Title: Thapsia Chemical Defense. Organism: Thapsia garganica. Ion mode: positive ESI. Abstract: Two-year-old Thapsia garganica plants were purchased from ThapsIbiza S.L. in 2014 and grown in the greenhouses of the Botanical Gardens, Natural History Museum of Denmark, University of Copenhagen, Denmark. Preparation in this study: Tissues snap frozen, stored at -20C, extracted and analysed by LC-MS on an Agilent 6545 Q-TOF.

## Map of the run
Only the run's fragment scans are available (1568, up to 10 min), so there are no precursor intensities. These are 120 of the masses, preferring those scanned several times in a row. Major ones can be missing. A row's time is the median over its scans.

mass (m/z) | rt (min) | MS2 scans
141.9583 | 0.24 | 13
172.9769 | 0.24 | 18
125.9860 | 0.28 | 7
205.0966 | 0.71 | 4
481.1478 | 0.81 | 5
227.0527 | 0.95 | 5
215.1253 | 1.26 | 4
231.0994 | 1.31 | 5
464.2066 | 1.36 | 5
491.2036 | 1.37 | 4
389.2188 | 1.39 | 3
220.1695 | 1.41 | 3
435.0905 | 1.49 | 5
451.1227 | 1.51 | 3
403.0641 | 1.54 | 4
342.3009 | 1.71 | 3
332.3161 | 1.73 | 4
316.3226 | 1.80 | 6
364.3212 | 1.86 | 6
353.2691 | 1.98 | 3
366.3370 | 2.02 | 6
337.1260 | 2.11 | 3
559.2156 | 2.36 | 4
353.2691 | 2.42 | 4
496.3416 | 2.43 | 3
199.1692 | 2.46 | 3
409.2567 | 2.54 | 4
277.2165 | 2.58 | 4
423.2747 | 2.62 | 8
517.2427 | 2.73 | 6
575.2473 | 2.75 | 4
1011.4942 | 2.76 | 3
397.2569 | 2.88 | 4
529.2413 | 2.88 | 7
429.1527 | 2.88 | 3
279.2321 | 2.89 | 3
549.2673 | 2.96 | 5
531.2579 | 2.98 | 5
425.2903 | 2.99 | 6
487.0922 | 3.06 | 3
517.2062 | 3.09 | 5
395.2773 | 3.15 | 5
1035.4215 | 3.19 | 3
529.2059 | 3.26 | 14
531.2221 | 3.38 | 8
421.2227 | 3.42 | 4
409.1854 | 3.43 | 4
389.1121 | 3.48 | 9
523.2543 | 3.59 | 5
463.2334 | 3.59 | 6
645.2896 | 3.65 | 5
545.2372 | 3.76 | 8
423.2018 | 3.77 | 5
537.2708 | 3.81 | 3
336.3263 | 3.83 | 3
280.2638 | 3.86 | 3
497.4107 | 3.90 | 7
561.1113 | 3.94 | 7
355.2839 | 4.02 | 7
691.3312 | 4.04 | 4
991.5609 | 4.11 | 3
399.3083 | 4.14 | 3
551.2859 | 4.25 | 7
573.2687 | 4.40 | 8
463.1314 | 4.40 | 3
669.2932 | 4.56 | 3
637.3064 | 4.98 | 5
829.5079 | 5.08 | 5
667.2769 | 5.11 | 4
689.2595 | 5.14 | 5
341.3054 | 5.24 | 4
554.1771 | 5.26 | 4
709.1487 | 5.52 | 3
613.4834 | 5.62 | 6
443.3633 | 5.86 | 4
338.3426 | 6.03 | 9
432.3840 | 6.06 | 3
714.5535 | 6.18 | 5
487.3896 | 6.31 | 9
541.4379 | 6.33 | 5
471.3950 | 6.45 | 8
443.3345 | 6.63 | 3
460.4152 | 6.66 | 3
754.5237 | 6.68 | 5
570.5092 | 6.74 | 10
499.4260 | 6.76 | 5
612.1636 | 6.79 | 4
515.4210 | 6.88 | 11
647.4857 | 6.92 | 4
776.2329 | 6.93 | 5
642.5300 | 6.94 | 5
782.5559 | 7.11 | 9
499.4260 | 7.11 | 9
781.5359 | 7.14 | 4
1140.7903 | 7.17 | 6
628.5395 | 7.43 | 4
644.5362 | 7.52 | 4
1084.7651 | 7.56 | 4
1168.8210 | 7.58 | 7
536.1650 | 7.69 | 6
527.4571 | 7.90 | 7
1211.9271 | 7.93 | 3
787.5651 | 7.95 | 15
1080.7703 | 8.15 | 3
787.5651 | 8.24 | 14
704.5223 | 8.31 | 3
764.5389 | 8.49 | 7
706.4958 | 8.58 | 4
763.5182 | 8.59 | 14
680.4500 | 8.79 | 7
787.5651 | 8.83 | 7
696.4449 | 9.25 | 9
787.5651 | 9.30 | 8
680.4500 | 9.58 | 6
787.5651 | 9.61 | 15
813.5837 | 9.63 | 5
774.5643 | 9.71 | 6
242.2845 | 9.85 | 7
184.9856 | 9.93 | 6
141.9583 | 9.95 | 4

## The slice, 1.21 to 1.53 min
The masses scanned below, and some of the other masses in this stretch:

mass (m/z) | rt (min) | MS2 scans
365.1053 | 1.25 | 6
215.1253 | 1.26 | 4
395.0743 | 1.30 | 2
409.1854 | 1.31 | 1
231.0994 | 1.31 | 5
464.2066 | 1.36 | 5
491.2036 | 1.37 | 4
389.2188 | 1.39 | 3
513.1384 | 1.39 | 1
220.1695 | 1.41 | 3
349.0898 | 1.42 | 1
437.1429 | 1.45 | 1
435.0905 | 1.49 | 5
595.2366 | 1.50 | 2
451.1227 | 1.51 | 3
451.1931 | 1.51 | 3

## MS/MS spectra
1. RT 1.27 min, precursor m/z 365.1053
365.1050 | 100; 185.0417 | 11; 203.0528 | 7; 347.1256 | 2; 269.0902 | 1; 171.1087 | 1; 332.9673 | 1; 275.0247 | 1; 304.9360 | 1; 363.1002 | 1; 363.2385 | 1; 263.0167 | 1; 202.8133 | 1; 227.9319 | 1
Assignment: Likely formula C12H22O11 ([M+Na]+, ion C12H22NaO11+).
Fragment ions: m/z 203.0528 C6H12NaO6+; m/z 185.0417 C6H10NaO5+

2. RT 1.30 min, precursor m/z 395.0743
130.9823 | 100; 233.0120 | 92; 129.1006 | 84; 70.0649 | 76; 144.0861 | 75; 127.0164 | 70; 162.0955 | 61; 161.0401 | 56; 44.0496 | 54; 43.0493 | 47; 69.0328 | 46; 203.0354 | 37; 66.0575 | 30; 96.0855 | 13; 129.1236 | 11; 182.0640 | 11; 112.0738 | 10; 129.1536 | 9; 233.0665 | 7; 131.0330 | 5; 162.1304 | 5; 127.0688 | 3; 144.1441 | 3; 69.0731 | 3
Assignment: Low-mass fragments fit 70.0649 C4H8N+, 44.0496 C2H6N+. Commonly read as 70.0649 (proline immonium), though other structures fit.

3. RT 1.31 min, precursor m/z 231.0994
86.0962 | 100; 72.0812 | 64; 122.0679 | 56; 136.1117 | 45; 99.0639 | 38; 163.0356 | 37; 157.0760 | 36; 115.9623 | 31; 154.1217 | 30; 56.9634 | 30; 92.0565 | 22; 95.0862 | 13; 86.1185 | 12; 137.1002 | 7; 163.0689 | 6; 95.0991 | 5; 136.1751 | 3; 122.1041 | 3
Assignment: Mass differences fit C5H8 to 163.0356. Low-mass fragments fit 157.0760 C10H9N2+, 86.0962 C5H12N+, 72.0812 C4H10N+. Commonly read as 86.0962 (leucine or isoleucine immonium), though other structures fit.

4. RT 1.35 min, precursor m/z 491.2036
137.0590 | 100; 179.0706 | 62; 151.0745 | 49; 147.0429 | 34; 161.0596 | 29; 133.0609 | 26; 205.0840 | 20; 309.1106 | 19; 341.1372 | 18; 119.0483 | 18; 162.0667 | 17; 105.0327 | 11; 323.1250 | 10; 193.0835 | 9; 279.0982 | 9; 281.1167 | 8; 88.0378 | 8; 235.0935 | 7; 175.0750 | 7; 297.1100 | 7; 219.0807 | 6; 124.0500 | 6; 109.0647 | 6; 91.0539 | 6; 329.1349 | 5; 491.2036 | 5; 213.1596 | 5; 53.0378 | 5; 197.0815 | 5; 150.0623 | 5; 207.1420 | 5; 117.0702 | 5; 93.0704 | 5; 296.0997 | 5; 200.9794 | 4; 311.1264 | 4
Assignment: Low-mass fragments fit 124.0500 C5H6N3O+, 109.0647 C7H9O+, 91.0539 C7H7+.

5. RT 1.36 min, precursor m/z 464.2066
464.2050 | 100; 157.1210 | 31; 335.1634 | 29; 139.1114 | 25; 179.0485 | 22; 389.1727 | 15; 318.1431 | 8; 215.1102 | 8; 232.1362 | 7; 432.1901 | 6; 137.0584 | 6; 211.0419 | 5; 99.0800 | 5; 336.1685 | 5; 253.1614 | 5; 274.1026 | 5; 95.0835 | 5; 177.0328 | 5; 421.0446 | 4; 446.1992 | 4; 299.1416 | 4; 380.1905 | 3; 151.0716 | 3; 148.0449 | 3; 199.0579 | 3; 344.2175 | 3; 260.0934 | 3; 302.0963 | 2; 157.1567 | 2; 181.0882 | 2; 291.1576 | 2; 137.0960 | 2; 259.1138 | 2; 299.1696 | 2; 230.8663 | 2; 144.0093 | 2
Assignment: Likely formula C19H33N3O8S ([M+H]+, ion C19H34N3O8S+). Likely class: Carboxylic acids and derivatives.
Fragment ions: m/z 464.2050 C19H34N3O8S+ (precursor); m/z 389.1727 C17H29N2O6S+; m/z 344.2175 C16H30N3O5+; m/z 335.1634 C14H27N2O5S+; m/z 318.1431 C16H20N3O4+; m/z 299.1696 C12H27O8+; m/z 299.1416 C14H23N2O3S+; m/z 291.1576 C17H23O4+; m/z 274.1026 C10H16N3O6+; m/z 253.1614 C15H25OS+; m/z 232.1362 C11H22NO2S+; m/z 215.1102 C11H19O2S+; m/z 211.0419 C10H11O3S+; m/z 199.0579 C13H11S+; m/z 151.0716 C4H11N2O4+; m/z 139.1114 C9H15O+; m/z 137.0960 C9H13O+; m/z 137.0584 C6H7N3O+•; m/z 99.0800 C6H11O+
Possible structures for C19H33N3O8S [M+H]+ (probability): GSHNA, CCCCCC1OC(O)CC1SCC(NC(=O)CCC(N)C(=O)O)C(=O)NCC(=O)O, p=22%; CCCCCC(=O)C(CCO)SCC(NC(=O)CCC(N)C(=O)O)C(=O)NCC(=O)O, p=5%; CCCCCC(=O)CC(CO)SCC(NC(=O)CCC(N)C(=O)O)C(=O)NCC(=O)O (in silico), p=3%; something else, p=70%

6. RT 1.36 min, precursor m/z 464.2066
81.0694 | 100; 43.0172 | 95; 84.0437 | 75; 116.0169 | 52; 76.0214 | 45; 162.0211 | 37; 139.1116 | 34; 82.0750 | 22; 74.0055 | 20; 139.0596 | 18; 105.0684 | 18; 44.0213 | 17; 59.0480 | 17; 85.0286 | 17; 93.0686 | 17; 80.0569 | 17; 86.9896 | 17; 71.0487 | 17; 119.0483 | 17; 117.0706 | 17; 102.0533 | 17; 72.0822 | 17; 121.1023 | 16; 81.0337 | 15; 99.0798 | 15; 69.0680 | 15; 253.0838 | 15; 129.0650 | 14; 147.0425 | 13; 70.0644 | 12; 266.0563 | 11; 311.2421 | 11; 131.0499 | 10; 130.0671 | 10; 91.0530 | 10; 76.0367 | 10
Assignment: Likely formula C19H33N3O8S ([M+H]+, ion C19H34N3O8S+). This scan alone may not settle the call.
Fragment ions: m/z 162.0211 C5H8NO3S+; m/z 147.0425 C7H5N3O+•; m/z 139.1116 C9H15O+; m/z 139.0596 C4H11O5+; m/z 129.0650 C5H9N2O2+; m/z 119.0483 C8H7O+; m/z 117.0706 C9H9+; m/z 116.0169 C4H6NOS+; m/z 99.0798 C6H11O+; m/z 86.9896 C3H3OS+; m/z 85.0286 C4H5O2+; m/z 84.0437 C4H6NO+; m/z 81.0694 C6H9+; m/z 81.0337 C5H5O+; m/z 76.0214 C2H6NS+; m/z 74.0055 C2H4NS+; m/z 71.0487 C4H7O+; m/z 70.0644 C4H8N+; m/z 43.0172 C2H3O+
Possible structures for C19H33N3O8S [M+H]+ (probability): GSHNA, CCCCCC1OC(O)CC1SCC(NC(=O)CCC(N)C(=O)O)C(=O)NCC(=O)O, p=16%; CCCCCC(=O)C(CCO)SCC(NC(=O)CCC(N)C(=O)O)C(=O)NCC(=O)O, p=4%; something else, p=80%

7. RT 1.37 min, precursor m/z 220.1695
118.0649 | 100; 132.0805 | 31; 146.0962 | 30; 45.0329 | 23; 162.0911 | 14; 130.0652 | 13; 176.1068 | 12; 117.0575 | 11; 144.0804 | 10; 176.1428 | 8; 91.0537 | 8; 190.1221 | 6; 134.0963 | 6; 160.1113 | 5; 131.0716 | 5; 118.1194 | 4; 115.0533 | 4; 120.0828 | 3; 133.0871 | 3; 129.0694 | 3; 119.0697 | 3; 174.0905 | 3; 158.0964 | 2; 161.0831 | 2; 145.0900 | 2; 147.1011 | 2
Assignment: Likely formula C14H21NO ([M+H]+, ion C14H22NO+).
Fragment ions: m/z 190.1221 C12H16NO+; m/z 176.1428 C12H18N+; m/z 176.1068 C11H14NO+; m/z 162.0911 C10H12NO+; m/z 160.1113 C11H14N+; m/z 146.0962 C10H12N+; m/z 134.0963 C9H12N+; m/z 132.0805 C9H10N+; m/z 118.0649 C8H8N+; m/z 117.0575 C8H7N+•; m/z 115.0533 C9H7+; m/z 91.0537 C7H7+; m/z 45.0329 C2H5O+

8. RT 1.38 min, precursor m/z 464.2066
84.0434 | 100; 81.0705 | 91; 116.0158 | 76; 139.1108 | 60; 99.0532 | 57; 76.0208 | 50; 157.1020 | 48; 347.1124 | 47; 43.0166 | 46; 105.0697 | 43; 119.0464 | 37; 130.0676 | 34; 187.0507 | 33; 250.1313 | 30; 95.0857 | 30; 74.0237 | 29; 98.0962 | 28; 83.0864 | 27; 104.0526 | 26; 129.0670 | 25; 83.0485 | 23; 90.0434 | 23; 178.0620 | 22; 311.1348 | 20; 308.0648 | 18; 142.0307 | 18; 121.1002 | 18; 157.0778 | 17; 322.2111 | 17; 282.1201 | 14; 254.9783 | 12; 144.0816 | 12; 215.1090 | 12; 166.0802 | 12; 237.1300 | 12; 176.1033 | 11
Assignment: Likely formula C19H33N3O8S ([M+H]+, ion C19H34N3O8S+). This scan alone may not settle the call.
Fragment ions: m/z 322.2111 C17H28N3O3+; m/z 311.1348 C15H21NO6+•; m/z 282.1201 C13H18N2O5+•; m/z 254.9783 C4H5N3O8S+•; m/z 250.1313 C13H18N2O3+•; m/z 237.1300 C14H21OS+; m/z 215.1090 C11H19O2S+; m/z 187.0507 C10H7N2O2+; m/z 178.0620 C10H10O3+•; m/z 176.1033 C6H14N3O3+; m/z 166.0802 C10H14S+•; m/z 139.1108 C9H15O+; m/z 130.0676 C6H12NS+; m/z 121.1002 C9H13+; m/z 116.0158 C4H6NOS+; m/z 105.0697 C8H9+; m/z 104.0526 C4H10NS+; m/z 98.0962 C6H12N+; m/z 95.0857 C7H11+; m/z 84.0434 C4H6NO+; m/z 83.0864 C6H11+; m/z 83.0485 C5H7O+; m/z 81.0705 C6H9+; m/z 76.0208 C2H6NS+; m/z 74.0237 C2H4NO2+
Possible structures for C19H33N3O8S [M+H]+ (probability): GSHNA, CCCCCC1OC(O)CC1SCC(NC(=O)CCC(N)C(=O)O)C(=O)NCC(=O)O, p=16%; CCCCCC(=O)C(CCO)SCC(NC(=O)CCC(N)C(=O)O)C(=O)NCC(=O)O, p=4%; something else, p=80%

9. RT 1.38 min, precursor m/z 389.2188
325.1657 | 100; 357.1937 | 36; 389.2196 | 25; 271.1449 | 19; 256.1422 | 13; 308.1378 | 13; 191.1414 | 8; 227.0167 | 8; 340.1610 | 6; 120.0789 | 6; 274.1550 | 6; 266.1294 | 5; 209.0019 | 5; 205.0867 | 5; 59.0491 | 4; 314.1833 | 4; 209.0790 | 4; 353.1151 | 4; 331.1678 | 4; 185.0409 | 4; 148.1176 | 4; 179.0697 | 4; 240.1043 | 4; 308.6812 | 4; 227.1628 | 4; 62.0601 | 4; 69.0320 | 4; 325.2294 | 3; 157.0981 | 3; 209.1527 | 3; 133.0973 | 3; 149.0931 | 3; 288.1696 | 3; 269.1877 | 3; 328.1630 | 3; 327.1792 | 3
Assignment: Best ion formula, uncertain: C19H33O8+. This scan alone may not settle the call.

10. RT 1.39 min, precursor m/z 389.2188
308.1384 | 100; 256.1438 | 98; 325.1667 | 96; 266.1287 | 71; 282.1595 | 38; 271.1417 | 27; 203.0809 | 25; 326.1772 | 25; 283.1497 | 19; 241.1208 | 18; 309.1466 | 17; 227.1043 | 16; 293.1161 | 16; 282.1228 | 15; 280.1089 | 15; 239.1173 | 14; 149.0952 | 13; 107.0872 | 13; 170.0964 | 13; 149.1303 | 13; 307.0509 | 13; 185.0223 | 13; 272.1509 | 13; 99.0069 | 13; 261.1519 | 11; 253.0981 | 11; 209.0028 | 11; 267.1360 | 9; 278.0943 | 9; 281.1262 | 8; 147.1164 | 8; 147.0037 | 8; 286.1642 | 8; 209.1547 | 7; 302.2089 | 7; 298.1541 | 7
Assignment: Ranked ion formulas (unconfirmed): C20H29N4O4+ 0.38. Low-mass fragments fit 170.0964 C12H12N+, 147.1164 C11H15+, 99.0069 C4H3O3+.

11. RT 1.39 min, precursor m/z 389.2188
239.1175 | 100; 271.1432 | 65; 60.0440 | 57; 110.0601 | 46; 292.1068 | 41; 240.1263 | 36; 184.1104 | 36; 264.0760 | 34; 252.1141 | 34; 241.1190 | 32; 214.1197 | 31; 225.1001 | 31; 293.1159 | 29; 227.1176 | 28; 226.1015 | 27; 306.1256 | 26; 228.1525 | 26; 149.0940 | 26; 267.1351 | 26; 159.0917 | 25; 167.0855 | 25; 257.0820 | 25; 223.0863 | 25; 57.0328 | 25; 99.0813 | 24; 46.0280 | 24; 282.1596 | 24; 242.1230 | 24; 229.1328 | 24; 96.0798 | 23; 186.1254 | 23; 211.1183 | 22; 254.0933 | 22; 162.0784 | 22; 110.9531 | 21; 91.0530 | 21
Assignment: Low-mass fragments fit 167.0855 C13H11+, 159.0917 C10H11N2+, 110.0601 C6H8NO+, 60.0440 C2H6NO+, 57.0328 C3H5O+. Commonly read as 159.0917 (tryptophan immonium), though other structures fit.

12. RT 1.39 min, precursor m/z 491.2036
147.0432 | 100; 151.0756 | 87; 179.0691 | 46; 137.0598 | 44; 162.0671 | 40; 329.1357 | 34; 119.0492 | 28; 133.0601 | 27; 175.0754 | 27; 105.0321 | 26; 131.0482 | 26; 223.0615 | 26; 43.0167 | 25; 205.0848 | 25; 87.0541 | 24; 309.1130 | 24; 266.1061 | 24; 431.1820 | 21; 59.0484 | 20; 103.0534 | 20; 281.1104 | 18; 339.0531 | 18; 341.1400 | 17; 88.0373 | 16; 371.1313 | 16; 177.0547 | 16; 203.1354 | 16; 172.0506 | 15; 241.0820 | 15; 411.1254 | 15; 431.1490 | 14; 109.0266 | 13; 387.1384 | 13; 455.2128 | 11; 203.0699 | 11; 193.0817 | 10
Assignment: Mass differences fit C2H4O2 to 431.1820. Low-mass fragments fit 151.0756 C9H11O2+, 137.0598 C8H9O2+.

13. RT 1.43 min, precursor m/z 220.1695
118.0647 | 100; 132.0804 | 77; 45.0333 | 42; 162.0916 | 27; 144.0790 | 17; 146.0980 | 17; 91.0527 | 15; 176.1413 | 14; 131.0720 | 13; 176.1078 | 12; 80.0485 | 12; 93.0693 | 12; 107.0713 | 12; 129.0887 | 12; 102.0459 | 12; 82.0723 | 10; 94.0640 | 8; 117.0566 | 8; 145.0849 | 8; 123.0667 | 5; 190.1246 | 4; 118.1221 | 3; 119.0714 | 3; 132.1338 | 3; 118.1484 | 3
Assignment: Likely formula C14H21NO ([M+H]+, ion C14H22NO+).
Fragment ions: m/z 162.0916 C10H12NO+; m/z 132.0804 C9H10N+; m/z 131.0720 C9H9N+•; m/z 118.0647 C8H8N+; m/z 102.0459 C8H6+•; m/z 94.0640 C6H8N+; m/z 93.0693 C7H9+; m/z 80.0485 C5H6N+; m/z 45.0333 C2H5O+

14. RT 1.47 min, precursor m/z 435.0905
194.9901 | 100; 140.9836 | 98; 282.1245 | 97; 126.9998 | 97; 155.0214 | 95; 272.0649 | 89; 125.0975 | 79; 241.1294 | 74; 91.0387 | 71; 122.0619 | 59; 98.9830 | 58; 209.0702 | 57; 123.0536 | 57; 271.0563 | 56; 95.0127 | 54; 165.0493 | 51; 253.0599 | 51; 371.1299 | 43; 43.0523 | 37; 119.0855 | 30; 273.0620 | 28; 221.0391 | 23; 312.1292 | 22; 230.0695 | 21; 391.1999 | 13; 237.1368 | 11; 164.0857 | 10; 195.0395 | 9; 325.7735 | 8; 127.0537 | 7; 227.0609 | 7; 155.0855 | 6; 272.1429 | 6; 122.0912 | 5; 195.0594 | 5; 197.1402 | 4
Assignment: Best ion formula, uncertain: C18H20NaO11+. This scan alone may not settle the call.

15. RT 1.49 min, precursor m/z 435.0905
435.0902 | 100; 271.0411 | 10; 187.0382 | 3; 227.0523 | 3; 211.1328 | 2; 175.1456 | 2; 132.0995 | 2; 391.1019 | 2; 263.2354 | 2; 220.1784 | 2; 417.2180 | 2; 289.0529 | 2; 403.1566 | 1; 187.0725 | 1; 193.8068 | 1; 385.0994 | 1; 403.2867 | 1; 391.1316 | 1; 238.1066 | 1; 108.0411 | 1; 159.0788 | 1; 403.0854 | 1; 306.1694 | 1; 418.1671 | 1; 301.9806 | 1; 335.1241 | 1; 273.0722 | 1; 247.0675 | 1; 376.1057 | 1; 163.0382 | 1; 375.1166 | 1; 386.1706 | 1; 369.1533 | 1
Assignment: Best ion formula, uncertain: C18H20NaO11+.

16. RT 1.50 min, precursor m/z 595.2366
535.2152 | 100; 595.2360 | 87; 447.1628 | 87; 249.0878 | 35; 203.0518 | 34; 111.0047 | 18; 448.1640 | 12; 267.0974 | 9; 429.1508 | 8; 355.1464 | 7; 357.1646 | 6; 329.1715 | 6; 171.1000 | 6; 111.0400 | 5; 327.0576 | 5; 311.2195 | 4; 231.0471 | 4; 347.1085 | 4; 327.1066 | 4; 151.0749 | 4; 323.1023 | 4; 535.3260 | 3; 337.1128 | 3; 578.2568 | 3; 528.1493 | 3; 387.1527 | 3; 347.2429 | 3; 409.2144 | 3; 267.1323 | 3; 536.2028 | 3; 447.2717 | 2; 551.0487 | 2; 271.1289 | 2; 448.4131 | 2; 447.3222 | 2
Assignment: Likely formula C27H40O13 ([M+Na]+, ion C27H40NaO13+). Likely class: Prenol lipids.
Fragment ions: m/z 595.2360 C27H40NaO13+ (precursor); m/z 535.2152 C25H36NaO11+; m/z 447.1628 C21H28NaO9+; m/z 429.1508 C21H26NaO8+; m/z 329.1715 C18H26NaO4+; m/z 311.2195 C16H32NaO4+; m/z 249.0878 C15H14NaO2+; m/z 231.0471 C7H12NaO7+; m/z 203.0518 C6H12NaO6+; m/z 111.0047 C3H4NaO3+

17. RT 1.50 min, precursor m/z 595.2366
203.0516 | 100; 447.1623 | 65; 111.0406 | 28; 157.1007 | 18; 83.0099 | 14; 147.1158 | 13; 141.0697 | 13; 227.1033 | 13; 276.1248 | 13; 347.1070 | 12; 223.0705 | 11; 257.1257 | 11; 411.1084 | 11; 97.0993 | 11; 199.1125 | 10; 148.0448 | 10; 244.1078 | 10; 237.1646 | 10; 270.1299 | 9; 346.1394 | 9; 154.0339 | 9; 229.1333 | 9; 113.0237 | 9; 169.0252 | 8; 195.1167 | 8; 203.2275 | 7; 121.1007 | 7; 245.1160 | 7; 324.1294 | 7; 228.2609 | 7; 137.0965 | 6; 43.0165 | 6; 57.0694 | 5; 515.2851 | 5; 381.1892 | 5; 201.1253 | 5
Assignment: Best ion formula, uncertain: C27H40NaO13+.
Fragment ions: m/z 447.1623 C21H28NaO9+; m/z 381.1892 C20H29O7+; m/z 245.1160 C15H17O3+; m/z 227.1033 C13H16NaO2+; m/z 203.0516 C6H12NaO6+; m/z 201.1253 C12H18NaO+; m/z 195.1167 C15H15+; m/z 169.0252 C9H6NaO2+; m/z 157.1007 C12H13+; m/z 147.1158 C11H15+; m/z 141.0697 C11H9+; m/z 137.0965 C9H13O+; m/z 121.1007 C9H13+; m/z 113.0237 C5H5O3+; m/z 111.0406 C4H8NaO2+; m/z 83.0099 C2H4NaO2+; m/z 57.0694 C4H9+

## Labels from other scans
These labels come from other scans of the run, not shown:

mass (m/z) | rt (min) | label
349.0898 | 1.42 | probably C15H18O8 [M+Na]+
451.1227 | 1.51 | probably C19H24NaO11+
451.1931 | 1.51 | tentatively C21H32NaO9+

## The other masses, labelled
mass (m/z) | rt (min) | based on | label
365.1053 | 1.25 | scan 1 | probably C12H22O11 [M+Na]+
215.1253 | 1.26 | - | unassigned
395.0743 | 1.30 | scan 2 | unassigned
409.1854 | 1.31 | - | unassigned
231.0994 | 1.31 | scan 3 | unassigned
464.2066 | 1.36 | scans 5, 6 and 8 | probably C19H33N3O8S [M+H]+
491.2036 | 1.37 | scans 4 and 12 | unassigned
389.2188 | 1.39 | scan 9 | tentatively C19H33O8+
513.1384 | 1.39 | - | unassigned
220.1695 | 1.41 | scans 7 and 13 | probably C14H21NO [M+H]+
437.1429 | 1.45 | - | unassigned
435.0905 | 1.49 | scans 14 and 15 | tentatively C18H20NaO11+
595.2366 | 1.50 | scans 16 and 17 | probably C27H40O13 [M+Na]+